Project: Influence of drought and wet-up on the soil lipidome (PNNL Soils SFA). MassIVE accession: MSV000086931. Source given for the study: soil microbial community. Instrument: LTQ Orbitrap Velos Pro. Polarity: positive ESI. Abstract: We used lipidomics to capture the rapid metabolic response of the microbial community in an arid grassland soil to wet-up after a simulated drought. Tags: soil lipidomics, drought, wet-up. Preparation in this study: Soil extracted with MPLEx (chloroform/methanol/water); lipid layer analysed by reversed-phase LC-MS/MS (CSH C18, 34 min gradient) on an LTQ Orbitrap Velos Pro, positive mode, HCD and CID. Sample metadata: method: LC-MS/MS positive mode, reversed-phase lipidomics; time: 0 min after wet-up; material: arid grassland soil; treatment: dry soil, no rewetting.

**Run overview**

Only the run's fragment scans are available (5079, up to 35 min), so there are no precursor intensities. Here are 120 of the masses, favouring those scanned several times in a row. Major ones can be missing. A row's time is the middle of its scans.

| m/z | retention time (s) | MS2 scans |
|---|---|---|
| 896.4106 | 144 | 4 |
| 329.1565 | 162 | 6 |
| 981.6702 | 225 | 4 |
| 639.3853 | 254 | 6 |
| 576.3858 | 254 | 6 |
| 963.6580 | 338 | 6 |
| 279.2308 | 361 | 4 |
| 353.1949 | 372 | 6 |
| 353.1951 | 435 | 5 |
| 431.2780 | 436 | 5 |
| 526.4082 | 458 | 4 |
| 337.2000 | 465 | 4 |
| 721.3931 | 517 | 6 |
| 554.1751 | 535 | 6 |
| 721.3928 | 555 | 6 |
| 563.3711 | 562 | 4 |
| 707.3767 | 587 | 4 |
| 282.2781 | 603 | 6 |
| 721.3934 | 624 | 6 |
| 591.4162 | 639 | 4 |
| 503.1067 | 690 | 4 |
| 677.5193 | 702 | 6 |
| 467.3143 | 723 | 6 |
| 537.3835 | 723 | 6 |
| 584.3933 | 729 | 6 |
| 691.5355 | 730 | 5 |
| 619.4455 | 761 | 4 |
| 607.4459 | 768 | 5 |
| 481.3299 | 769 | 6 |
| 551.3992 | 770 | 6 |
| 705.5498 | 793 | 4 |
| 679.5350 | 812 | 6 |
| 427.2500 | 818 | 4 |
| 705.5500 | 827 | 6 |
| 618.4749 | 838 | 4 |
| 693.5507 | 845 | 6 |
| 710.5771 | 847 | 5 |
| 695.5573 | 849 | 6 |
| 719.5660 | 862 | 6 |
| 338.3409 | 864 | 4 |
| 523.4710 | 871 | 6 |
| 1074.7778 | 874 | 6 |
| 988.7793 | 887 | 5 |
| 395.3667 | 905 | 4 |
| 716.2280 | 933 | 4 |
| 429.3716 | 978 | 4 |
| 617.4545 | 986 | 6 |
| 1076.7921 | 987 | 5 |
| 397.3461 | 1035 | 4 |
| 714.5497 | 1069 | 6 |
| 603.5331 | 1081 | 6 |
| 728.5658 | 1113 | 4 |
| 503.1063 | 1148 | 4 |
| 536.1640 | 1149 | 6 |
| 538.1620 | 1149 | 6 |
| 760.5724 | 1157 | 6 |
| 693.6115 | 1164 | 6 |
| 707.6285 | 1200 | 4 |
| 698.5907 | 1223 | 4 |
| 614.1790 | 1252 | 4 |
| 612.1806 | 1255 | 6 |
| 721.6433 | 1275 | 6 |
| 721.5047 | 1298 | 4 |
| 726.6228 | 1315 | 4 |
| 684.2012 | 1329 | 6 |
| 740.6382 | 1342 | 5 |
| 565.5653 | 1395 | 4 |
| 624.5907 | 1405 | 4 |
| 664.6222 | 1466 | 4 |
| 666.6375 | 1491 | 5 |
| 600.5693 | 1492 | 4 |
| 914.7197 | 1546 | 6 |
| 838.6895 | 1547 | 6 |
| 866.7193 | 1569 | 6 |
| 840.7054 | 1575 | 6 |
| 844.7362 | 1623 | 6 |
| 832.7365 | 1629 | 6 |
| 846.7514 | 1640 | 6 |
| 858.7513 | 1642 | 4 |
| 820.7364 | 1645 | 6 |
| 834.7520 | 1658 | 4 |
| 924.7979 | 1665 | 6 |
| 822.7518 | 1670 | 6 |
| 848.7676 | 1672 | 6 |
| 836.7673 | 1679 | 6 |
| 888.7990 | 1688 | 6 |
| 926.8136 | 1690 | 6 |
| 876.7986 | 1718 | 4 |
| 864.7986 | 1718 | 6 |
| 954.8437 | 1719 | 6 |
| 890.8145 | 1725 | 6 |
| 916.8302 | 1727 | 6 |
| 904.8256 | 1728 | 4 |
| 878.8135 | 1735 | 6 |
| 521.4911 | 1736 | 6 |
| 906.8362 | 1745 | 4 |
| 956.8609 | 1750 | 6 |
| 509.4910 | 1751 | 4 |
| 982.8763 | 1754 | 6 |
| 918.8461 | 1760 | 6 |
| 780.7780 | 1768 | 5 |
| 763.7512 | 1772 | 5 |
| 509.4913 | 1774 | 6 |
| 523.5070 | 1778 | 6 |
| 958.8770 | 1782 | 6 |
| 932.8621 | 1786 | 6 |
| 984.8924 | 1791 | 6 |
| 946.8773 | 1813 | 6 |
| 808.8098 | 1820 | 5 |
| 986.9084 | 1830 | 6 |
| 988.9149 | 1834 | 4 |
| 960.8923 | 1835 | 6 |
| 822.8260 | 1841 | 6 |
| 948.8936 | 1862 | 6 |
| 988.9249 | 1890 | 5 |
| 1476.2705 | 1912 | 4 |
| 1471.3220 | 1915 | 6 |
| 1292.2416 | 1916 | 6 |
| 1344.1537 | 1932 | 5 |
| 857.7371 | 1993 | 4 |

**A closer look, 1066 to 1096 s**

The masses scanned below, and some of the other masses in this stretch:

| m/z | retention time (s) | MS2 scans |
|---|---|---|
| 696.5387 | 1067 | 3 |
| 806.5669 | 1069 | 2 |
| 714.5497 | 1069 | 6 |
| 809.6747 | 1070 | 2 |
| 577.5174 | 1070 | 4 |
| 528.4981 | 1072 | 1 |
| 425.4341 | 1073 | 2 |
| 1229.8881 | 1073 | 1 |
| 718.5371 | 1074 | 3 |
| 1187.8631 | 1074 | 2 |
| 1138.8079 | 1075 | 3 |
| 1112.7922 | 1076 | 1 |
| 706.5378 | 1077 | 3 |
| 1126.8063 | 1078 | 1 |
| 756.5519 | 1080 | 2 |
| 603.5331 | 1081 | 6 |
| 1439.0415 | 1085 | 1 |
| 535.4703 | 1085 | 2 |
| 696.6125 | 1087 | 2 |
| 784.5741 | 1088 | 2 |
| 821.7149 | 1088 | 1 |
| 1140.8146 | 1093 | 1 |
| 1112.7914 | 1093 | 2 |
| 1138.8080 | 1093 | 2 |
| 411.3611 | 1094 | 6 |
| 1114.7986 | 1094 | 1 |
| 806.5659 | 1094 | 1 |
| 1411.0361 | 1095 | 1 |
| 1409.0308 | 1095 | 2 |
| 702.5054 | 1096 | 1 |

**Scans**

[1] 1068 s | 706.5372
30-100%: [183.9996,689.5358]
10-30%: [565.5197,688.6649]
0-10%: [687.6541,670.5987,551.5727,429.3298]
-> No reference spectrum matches. Ranked ion formulas (unconfirmed): C38H77NO8P+ 0.45. Precursor loses C2H8NO4P to 565.5197.

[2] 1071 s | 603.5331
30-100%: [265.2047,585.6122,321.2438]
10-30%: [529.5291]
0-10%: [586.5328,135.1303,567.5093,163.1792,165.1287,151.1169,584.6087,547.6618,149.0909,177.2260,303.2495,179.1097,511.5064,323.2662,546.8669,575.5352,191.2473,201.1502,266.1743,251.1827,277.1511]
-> The ion is C39H71O4+. This scan alone may not settle the call.

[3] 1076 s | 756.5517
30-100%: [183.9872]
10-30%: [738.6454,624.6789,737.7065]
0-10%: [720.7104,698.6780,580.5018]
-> The ion is C42H79NO8P+. This scan alone may not settle the call.

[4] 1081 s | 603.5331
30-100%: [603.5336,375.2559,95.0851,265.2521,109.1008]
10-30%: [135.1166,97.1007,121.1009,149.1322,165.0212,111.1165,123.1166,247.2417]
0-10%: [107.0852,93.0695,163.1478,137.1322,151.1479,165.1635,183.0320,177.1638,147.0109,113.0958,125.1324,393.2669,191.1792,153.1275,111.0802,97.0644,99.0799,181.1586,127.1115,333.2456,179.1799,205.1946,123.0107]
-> Best ion formula, uncertain: C39H71O4+.
Peak formulas, by exact mass:
603.5336 = precursor
265.2521 = C18H33O+
247.2417 = C18H31+
191.1792 = C14H23+
177.1638 = C13H21+
165.1635 = C12H21+
163.1478 = C12H19+
153.1275 = C10H17O+
151.1479 = C11H19+
149.1322 = C11H17+
137.1322 = C10H17+
135.1166 = C10H15+
125.1324 = C9H17+
123.1166 = C9H15+
121.1009 = C9H13+
113.0958 = C7H13O+
111.1165 = C8H15+
111.0802 = C7H11O+
109.1008 = C8H13+
107.0852 = C8H11+
97.1007 = C7H13+
95.0851 = C7H11+
93.0695 = C7H9+

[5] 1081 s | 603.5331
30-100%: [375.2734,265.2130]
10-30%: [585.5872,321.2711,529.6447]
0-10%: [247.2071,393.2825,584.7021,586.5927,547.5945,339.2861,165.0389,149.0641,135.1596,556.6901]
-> Best ion formula, uncertain: C39H71O4+. Much of the strong signal is not assigned to this ion.

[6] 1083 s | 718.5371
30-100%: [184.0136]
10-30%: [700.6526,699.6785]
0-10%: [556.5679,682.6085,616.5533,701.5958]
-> Best ion formula, uncertain: C39H77NO8P+. This scan alone may not settle the call.

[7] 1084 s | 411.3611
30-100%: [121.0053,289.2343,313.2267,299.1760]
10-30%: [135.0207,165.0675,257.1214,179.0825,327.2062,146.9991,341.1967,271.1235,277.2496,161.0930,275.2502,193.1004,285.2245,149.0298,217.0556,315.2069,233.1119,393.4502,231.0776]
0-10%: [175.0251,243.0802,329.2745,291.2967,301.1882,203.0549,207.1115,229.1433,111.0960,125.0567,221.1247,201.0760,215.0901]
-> The ion is C29H47O+. This scan alone may not settle the call. Much of the strong signal is not assigned to this ion.

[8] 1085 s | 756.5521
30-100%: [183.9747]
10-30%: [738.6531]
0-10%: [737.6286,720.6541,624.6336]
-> Best ion formula, uncertain: C42H79NO8P+. This scan alone may not settle the call. Much of the strong signal is not assigned to this ion.

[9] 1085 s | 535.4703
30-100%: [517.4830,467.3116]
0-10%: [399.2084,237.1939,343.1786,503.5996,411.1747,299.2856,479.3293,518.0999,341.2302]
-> The ion is C34H63O4+. This scan alone may not settle the call. Much of the strong signal is not assigned to this ion.

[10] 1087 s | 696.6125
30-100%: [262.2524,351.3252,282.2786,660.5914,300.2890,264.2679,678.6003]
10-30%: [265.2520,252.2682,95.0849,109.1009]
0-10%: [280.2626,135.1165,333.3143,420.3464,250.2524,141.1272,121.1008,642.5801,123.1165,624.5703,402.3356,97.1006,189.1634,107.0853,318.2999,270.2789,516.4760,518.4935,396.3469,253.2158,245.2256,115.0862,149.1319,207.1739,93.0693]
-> A weak lead: Cer 42:2;O5, C42H81NO6, [M+H]+.
Peak formulas, by exact mass:
678.6003 = C42H80NO5+ (loss of H2O)
660.5914 = C42H78NO4+ (loss of 2 H2O)
642.5801 = C42H76NO3+ (loss of 3 H2O)
624.5703 = C42H74NO2+
518.4935 = C34H64NO2+
396.3469 = C24H46NO3+
351.3252 = C23H43O2+
333.3143 = C23H41O+
318.2999 = C18H40NO3+
300.2890 = C18H38NO2+
282.2786 = C18H36NO+
280.2626 = C18H34NO+
270.2789 = C17H36NO+
265.2520 = C18H33O+
264.2679 = C18H34N+
262.2524 = C18H32N+
252.2682 = C17H34N+
250.2524 = C17H32N+
189.1634 = C14H21+
141.1272 = C9H17O+
135.1165 = C10H15+
123.1165 = C9H15+
121.1008 = C9H13+
109.1009 = C8H13+
107.0853 = C8H11+
97.1006 = C7H13+
95.0849 = C7H11+

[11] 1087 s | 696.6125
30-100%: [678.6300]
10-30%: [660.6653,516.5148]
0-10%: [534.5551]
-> The ion is C42H82NO6+. This scan alone may not settle the call. Much of the strong signal is not assigned to this ion.

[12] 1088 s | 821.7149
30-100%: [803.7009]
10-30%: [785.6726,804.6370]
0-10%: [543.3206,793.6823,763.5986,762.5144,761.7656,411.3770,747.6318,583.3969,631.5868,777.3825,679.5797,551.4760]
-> Best ion formula, uncertain: C58H93O2+. This ion alone may not settle the call.

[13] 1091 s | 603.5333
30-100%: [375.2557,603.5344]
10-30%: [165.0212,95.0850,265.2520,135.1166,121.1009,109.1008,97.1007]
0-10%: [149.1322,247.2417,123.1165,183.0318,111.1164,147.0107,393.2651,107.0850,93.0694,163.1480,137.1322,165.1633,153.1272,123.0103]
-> Best ion formula, uncertain: C39H71O4+.

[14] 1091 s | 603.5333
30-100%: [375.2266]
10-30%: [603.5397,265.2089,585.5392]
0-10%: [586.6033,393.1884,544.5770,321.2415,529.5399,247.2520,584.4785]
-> Best ion formula, uncertain: C39H71O4+. This scan alone may not settle the call. Much of the strong signal is not assigned to this ion.

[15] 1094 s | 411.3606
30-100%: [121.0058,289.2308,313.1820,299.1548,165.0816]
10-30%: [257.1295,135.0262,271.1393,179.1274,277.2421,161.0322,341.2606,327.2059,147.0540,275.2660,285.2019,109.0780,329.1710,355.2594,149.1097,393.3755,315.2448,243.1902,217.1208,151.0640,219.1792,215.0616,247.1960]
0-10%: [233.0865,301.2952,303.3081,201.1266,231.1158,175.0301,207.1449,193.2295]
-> The ion is C29H47O+. This scan alone may not settle the call. Much of the strong signal is not assigned to this ion.

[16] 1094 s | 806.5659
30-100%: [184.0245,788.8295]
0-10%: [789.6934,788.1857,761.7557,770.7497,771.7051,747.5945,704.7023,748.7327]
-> Ion C46H81NO8P+, likely [M+H]+ of C46H80NO8P; structure open.
Peak formulas, by exact mass:
184.0245 = C7H6NO5+

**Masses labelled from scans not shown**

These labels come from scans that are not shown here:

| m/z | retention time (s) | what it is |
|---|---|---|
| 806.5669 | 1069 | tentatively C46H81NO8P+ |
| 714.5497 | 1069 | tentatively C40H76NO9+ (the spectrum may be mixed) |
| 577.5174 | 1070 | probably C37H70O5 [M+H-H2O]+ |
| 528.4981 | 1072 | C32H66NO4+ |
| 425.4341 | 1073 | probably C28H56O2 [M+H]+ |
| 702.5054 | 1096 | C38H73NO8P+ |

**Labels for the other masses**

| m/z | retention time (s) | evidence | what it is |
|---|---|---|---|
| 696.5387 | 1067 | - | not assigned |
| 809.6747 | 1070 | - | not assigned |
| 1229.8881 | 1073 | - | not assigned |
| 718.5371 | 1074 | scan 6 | tentatively C39H77NO8P+ |
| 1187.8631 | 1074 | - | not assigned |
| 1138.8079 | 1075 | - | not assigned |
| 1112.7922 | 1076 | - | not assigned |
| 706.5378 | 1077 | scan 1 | not assigned |
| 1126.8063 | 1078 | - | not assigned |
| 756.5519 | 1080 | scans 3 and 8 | probably C42H79NO8P+ |
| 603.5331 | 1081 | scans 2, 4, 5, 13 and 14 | probably C39H71O4+ |
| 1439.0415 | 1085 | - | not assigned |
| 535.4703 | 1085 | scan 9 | probably C34H63O4+ (the spectrum may be mixed) |
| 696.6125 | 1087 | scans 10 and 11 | tentatively Cer 42:2;O5, C42H81NO6 [M+H]+ |
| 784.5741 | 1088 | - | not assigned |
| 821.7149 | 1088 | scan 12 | tentatively C58H93O2+ |
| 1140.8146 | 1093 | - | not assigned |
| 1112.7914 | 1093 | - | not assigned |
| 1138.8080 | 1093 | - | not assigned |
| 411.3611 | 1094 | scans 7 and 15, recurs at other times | probably C29H47O+ (the spectrum may be mixed) (perhaps background, or a peak's tail) |
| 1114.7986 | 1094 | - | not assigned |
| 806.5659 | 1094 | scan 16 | probably C46H80NO8P [M+H]+ |
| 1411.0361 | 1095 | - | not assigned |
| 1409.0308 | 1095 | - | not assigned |